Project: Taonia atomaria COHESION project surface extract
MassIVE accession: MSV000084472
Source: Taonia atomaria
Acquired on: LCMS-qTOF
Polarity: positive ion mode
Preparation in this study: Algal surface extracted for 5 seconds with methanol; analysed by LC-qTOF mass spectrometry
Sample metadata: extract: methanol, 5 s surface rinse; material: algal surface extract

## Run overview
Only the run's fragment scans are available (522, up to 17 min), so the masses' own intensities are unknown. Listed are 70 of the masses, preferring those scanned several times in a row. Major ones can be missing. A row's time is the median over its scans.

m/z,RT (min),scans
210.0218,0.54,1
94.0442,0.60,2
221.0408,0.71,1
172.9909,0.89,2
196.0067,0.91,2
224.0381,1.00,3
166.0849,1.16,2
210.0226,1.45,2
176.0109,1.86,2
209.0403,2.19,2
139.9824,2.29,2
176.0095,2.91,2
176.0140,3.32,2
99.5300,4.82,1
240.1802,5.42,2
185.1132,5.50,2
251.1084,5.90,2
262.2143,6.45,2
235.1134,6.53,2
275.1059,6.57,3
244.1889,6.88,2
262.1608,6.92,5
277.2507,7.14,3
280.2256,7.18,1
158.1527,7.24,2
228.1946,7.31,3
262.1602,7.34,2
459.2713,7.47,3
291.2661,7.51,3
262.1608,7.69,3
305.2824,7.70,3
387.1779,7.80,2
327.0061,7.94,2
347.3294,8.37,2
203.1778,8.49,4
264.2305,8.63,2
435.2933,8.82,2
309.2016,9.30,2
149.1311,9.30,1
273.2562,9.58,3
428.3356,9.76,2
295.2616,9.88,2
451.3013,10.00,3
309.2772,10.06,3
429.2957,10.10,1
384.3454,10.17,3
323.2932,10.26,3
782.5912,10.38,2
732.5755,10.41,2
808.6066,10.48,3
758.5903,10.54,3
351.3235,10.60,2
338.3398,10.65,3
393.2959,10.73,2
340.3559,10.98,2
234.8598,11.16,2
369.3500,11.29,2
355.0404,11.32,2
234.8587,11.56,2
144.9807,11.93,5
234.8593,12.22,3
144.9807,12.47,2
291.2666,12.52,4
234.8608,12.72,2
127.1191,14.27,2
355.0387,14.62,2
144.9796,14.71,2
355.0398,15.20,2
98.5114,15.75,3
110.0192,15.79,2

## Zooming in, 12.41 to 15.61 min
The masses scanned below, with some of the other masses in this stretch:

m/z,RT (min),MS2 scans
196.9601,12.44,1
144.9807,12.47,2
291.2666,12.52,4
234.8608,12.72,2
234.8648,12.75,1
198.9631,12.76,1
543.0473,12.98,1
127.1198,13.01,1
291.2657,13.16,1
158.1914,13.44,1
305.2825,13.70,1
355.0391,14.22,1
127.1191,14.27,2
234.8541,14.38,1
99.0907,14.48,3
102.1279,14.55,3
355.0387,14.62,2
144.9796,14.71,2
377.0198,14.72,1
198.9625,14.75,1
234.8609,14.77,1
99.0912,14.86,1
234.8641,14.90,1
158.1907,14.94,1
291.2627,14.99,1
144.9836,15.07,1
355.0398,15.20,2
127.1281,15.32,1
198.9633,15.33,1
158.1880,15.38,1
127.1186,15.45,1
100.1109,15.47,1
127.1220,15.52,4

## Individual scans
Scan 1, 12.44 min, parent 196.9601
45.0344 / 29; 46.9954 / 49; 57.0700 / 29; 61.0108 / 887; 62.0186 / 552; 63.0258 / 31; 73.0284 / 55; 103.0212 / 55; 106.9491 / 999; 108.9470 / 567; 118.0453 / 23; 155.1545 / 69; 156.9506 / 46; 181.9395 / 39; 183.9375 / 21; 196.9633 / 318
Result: Formula: undetermined. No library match.

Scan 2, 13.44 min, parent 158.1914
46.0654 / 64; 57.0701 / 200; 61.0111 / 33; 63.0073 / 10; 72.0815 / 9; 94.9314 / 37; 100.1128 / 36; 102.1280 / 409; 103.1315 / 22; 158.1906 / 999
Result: Fragments with one fitting formula: 102.1280 C6H16N+, 100.1128 C6H14N+, 57.0701 C4H9+, 46.0654 C2H8N+. Formula: undetermined. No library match.

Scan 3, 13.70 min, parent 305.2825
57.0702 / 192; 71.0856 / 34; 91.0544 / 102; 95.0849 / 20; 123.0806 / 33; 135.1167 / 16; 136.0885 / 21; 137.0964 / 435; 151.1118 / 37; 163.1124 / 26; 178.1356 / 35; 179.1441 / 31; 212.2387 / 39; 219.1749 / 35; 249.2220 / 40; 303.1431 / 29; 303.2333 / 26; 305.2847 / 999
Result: Tentative composition C21H37O+. (p = 0.71).
Assigned peaks: 57.0702: C4H9+; 71.0856: C5H11+; 91.0544: C7H7+; 95.0849: C7H11+; 123.0806: C8H11O+ (C13H26 lost); 137.0964: C9H13O+ (C12H24 lost); 151.1118: C10H15O+ (C11H22 lost); 163.1124: C11H15O+ (C10H22 lost); 179.1441: C12H19O+ (C9H18 lost); 219.1749: C15H23O+ (C6H14 lost); 249.2220: C17H29O+ (C4H8 lost); 305.2847: precursor

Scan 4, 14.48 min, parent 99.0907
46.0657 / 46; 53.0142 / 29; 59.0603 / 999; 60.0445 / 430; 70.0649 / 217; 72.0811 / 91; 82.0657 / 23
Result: Composition C5H11N2+; not identified further. (p = 1.00).
Assigned peaks: 46.0657: C2H8N+ (C3H3N lost); 59.0603: C2H7N2+ (C3H4 lost); 70.0649: C4H8N+ (CH3N lost); 72.0811: C4H10N+ (HCN lost)

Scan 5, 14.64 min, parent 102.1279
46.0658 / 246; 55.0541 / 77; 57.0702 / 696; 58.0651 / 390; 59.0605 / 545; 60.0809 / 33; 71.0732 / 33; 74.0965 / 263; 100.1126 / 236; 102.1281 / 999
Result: Ion C6H16N+, likely [M+H]+ of C6H15N; structure open. (p = 0.91).
Assigned peaks: 46.0658: C2H8N+ (C4H8 lost); 55.0541: C4H7+; 57.0702: C4H9+ (C2H7N lost); 58.0651: C3H8N+ (C3H8 lost); 60.0809: C3H10N+ (C3H6 lost); 74.0965: C4H12N+ (C2H4 lost); 102.1281: precursor
Chance of each structure for C6H15N [M+H]+: N,N-dimethylbutylamine, CCCCN(C)C 39%; Triethylamine, CCN(CC)CC 24%; something else 37%

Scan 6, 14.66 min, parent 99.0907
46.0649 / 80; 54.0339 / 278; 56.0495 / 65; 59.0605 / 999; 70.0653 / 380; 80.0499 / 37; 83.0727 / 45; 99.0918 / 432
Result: Ion C5H11N2+, likely [M+H]+ of C5H10N2; structure open. (p = 0.94).
Assigned peaks: 46.0649: C2H8N+ (C3H3N lost); 54.0339: C3H4N+ (C2H7N lost); 56.0495: C3H6N+ (C2H5N lost); 59.0605: C2H7N2+ (C3H4 lost); 70.0653: C4H8N+ (CH3N lost); 99.0918: precursor

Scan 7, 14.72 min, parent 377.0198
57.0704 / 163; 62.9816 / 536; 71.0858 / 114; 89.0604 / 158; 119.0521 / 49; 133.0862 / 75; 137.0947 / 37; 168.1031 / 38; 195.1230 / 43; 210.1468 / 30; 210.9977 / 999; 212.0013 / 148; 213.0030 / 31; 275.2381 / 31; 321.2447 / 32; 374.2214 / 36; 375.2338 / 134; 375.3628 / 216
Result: Fragments with one fitting formula: 133.0862 C6H13O3+, 89.0604 C4H9O2+, 71.0858 C5H11+, 57.0704 C4H9+. Formula: undetermined. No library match.

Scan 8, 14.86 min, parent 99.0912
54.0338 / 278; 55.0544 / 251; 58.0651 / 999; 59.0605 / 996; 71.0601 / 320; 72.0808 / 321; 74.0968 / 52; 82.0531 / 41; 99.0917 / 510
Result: Composition C5H11N2+; not identified further. (p = 0.97).
Assigned peaks: 54.0338: C3H4N+ (C2H7N lost); 55.0544: C4H7+ (CH4N2 lost); 58.0651: C3H8N+ (C2H3N lost); 59.0605: C2H7N2+ (C3H4 lost); 71.0601: C3H7N2+ (C2H4 lost); 72.0808: C4H10N+ (HCN lost); 99.0917: precursor

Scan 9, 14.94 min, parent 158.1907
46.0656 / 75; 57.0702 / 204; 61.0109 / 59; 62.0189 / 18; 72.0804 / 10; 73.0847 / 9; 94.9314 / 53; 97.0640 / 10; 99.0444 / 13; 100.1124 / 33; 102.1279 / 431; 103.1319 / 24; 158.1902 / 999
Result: Ion C10H24N+, likely [M+H]+ of C10H23N; structure open. (p = 0.90).
Assigned peaks: 46.0656: C2H8N+ (C8H16 lost); 57.0702: C4H9+ (C6H15N lost); 100.1124: C6H14N+ (C4H10 lost); 102.1279: C6H16N+ (C4H8 lost); 158.1902: precursor
Chance of each structure for C10H23N [M+H]+: N-butyl-N-ethylbutan-1-amine, CCCCN(CC)CCCC 6%; N,N-dipropylbutan-1-amine, CCCCN(CCC)CCC 4%; something else 90%

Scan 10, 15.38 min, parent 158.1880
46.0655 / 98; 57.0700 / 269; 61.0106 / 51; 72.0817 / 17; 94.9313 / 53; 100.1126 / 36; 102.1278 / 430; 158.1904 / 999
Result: Ion C10H24N+, likely [M+H]+ of C10H23N; structure open. (p = 0.90).
Assigned peaks: 46.0655: C2H8N+ (C8H16 lost); 57.0700: C4H9+ (C6H15N lost); 72.0817: C4H10N+ (C6H14 lost); 100.1126: C6H14N+ (C4H10 lost); 102.1278: C6H16N+ (C4H8 lost); 158.1904: precursor
Chance of each structure for C10H23N [M+H]+: N-butyl-N-ethylbutan-1-amine, CCCCN(CC)CCCC 6%; N,N-dipropylbutan-1-amine, CCCCN(CCC)CCC 4%; something else 90%

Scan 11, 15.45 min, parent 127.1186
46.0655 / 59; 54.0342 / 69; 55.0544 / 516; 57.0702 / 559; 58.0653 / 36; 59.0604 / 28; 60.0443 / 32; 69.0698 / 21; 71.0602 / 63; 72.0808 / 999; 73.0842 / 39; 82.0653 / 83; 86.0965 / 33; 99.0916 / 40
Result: Formula: undetermined. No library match.

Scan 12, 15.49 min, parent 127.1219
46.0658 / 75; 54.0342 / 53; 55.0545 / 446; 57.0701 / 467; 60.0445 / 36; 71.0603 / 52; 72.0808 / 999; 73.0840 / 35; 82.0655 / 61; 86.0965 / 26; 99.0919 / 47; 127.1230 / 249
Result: Ion C7H15N2+, likely [M+H]+ of C7H14N2; structure open. (p = 0.96).
Assigned peaks: 46.0658: C2H8N+ (C5H7N lost); 54.0342: C3H4N+ (C4H11N lost); 55.0545: C4H7+ (C3H8N2 lost); 57.0701: C4H9+ (C3H6N2 lost); 71.0603: C3H7N2+ (C4H8 lost); 72.0808: C4H10N+ (C3H5N lost); 82.0655: C5H8N+ (C2H7N lost); 99.0919: C5H11N2+ (C2H4 lost); 127.1230: precursor
Chance of each structure for C7H14N2 [M+H]+: N'-butyl-N-ethylmethanediimine, CCCCN=C=NCC 6%; CCN=C=NCC(C)C (in silico) 6%; N-butan-2-ylidene-N'-ethylmethanimidamide, CCN=CN=C(C)CC 3%; N'-tert-butyl-N-ethylmethanediimine, CCN=C=NC(C)(C)C 3%; something else 82%

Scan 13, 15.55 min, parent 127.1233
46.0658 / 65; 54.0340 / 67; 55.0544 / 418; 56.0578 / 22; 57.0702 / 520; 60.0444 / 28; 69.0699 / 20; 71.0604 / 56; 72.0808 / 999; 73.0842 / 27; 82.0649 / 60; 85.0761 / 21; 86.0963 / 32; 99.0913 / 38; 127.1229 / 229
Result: Ion C7H15N2+, likely [M+H]+ of C7H14N2; structure open. (p = 0.90).
Assigned peaks: 46.0658: C2H8N+ (C5H7N lost); 54.0340: C3H4N+ (C4H11N lost); 55.0544: C4H7+ (C3H8N2 lost); 57.0702: C4H9+ (C3H6N2 lost); 71.0604: C3H7N2+ (C4H8 lost); 72.0808: C4H10N+ (C3H5N lost); 82.0649: C5H8N+ (C2H7N lost); 127.1229: precursor

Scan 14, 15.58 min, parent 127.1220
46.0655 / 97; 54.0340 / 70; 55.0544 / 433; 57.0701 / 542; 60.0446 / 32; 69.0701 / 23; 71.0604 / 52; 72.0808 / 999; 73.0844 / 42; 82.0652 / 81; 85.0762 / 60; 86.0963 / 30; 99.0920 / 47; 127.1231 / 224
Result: Ion C7H15N2+, likely [M+H]+ of C7H14N2; structure open. (p = 0.96).
Assigned peaks: 46.0655: C2H8N+ (C5H7N lost); 54.0340: C3H4N+ (C4H11N lost); 55.0544: C4H7+ (C3H8N2 lost); 57.0701: C4H9+ (C3H6N2 lost); 71.0604: C3H7N2+ (C4H8 lost); 72.0808: C4H10N+ (C3H5N lost); 82.0652: C5H8N+ (C2H7N lost); 85.0762: C4H9N2+ (C3H6 lost); 99.0920: C5H11N2+ (C2H4 lost); 127.1231: precursor
Chance of each structure for C7H14N2 [M+H]+: N'-butyl-N-ethylmethanediimine, CCCCN=C=NCC 6%; CCN=C=NCC(C)C (in silico) 6%; N-butan-2-ylidene-N'-ethylmethanimidamide, CCN=CN=C(C)CC 3%; N'-tert-butyl-N-ethylmethanediimine, CCN=C=NC(C)(C)C 3%; something else 82%

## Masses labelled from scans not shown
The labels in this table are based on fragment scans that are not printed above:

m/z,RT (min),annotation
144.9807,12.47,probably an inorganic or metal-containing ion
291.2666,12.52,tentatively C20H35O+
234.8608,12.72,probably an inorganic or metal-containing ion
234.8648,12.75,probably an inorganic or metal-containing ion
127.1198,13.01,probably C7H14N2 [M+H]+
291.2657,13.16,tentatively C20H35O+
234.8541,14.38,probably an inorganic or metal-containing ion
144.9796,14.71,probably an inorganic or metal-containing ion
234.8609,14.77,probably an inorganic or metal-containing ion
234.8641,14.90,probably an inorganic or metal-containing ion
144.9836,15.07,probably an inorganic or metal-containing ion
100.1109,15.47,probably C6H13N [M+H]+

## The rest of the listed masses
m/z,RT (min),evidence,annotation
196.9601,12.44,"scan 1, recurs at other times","unlabelled (perhaps background, or a peak's tail)"
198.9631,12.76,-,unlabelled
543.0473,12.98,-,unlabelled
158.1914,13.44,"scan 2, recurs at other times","unlabelled (perhaps background, or a peak's tail)"
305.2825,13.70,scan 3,tentatively C21H37O+
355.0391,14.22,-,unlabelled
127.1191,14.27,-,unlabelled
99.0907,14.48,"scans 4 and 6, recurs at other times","probably C5H10N2 [M+H]+ (perhaps background, or a peak's tail)"
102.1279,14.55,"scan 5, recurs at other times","probably C6H15N [M+H]+ (perhaps background, or a peak's tail)"
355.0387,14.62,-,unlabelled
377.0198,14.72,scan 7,unlabelled
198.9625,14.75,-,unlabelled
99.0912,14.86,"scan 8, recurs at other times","C5H11N2+ (perhaps background, or a peak's tail)"
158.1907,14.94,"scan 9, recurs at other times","probably C10H23N [M+H]+ (perhaps background, or a peak's tail)"
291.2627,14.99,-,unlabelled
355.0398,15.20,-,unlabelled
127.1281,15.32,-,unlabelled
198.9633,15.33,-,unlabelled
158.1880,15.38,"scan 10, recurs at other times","probably C10H23N [M+H]+ (perhaps background, or a peak's tail)"
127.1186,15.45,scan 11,unlabelled
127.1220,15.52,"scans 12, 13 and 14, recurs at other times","probably C7H14N2 [M+H]+ (perhaps background, or a peak's tail)"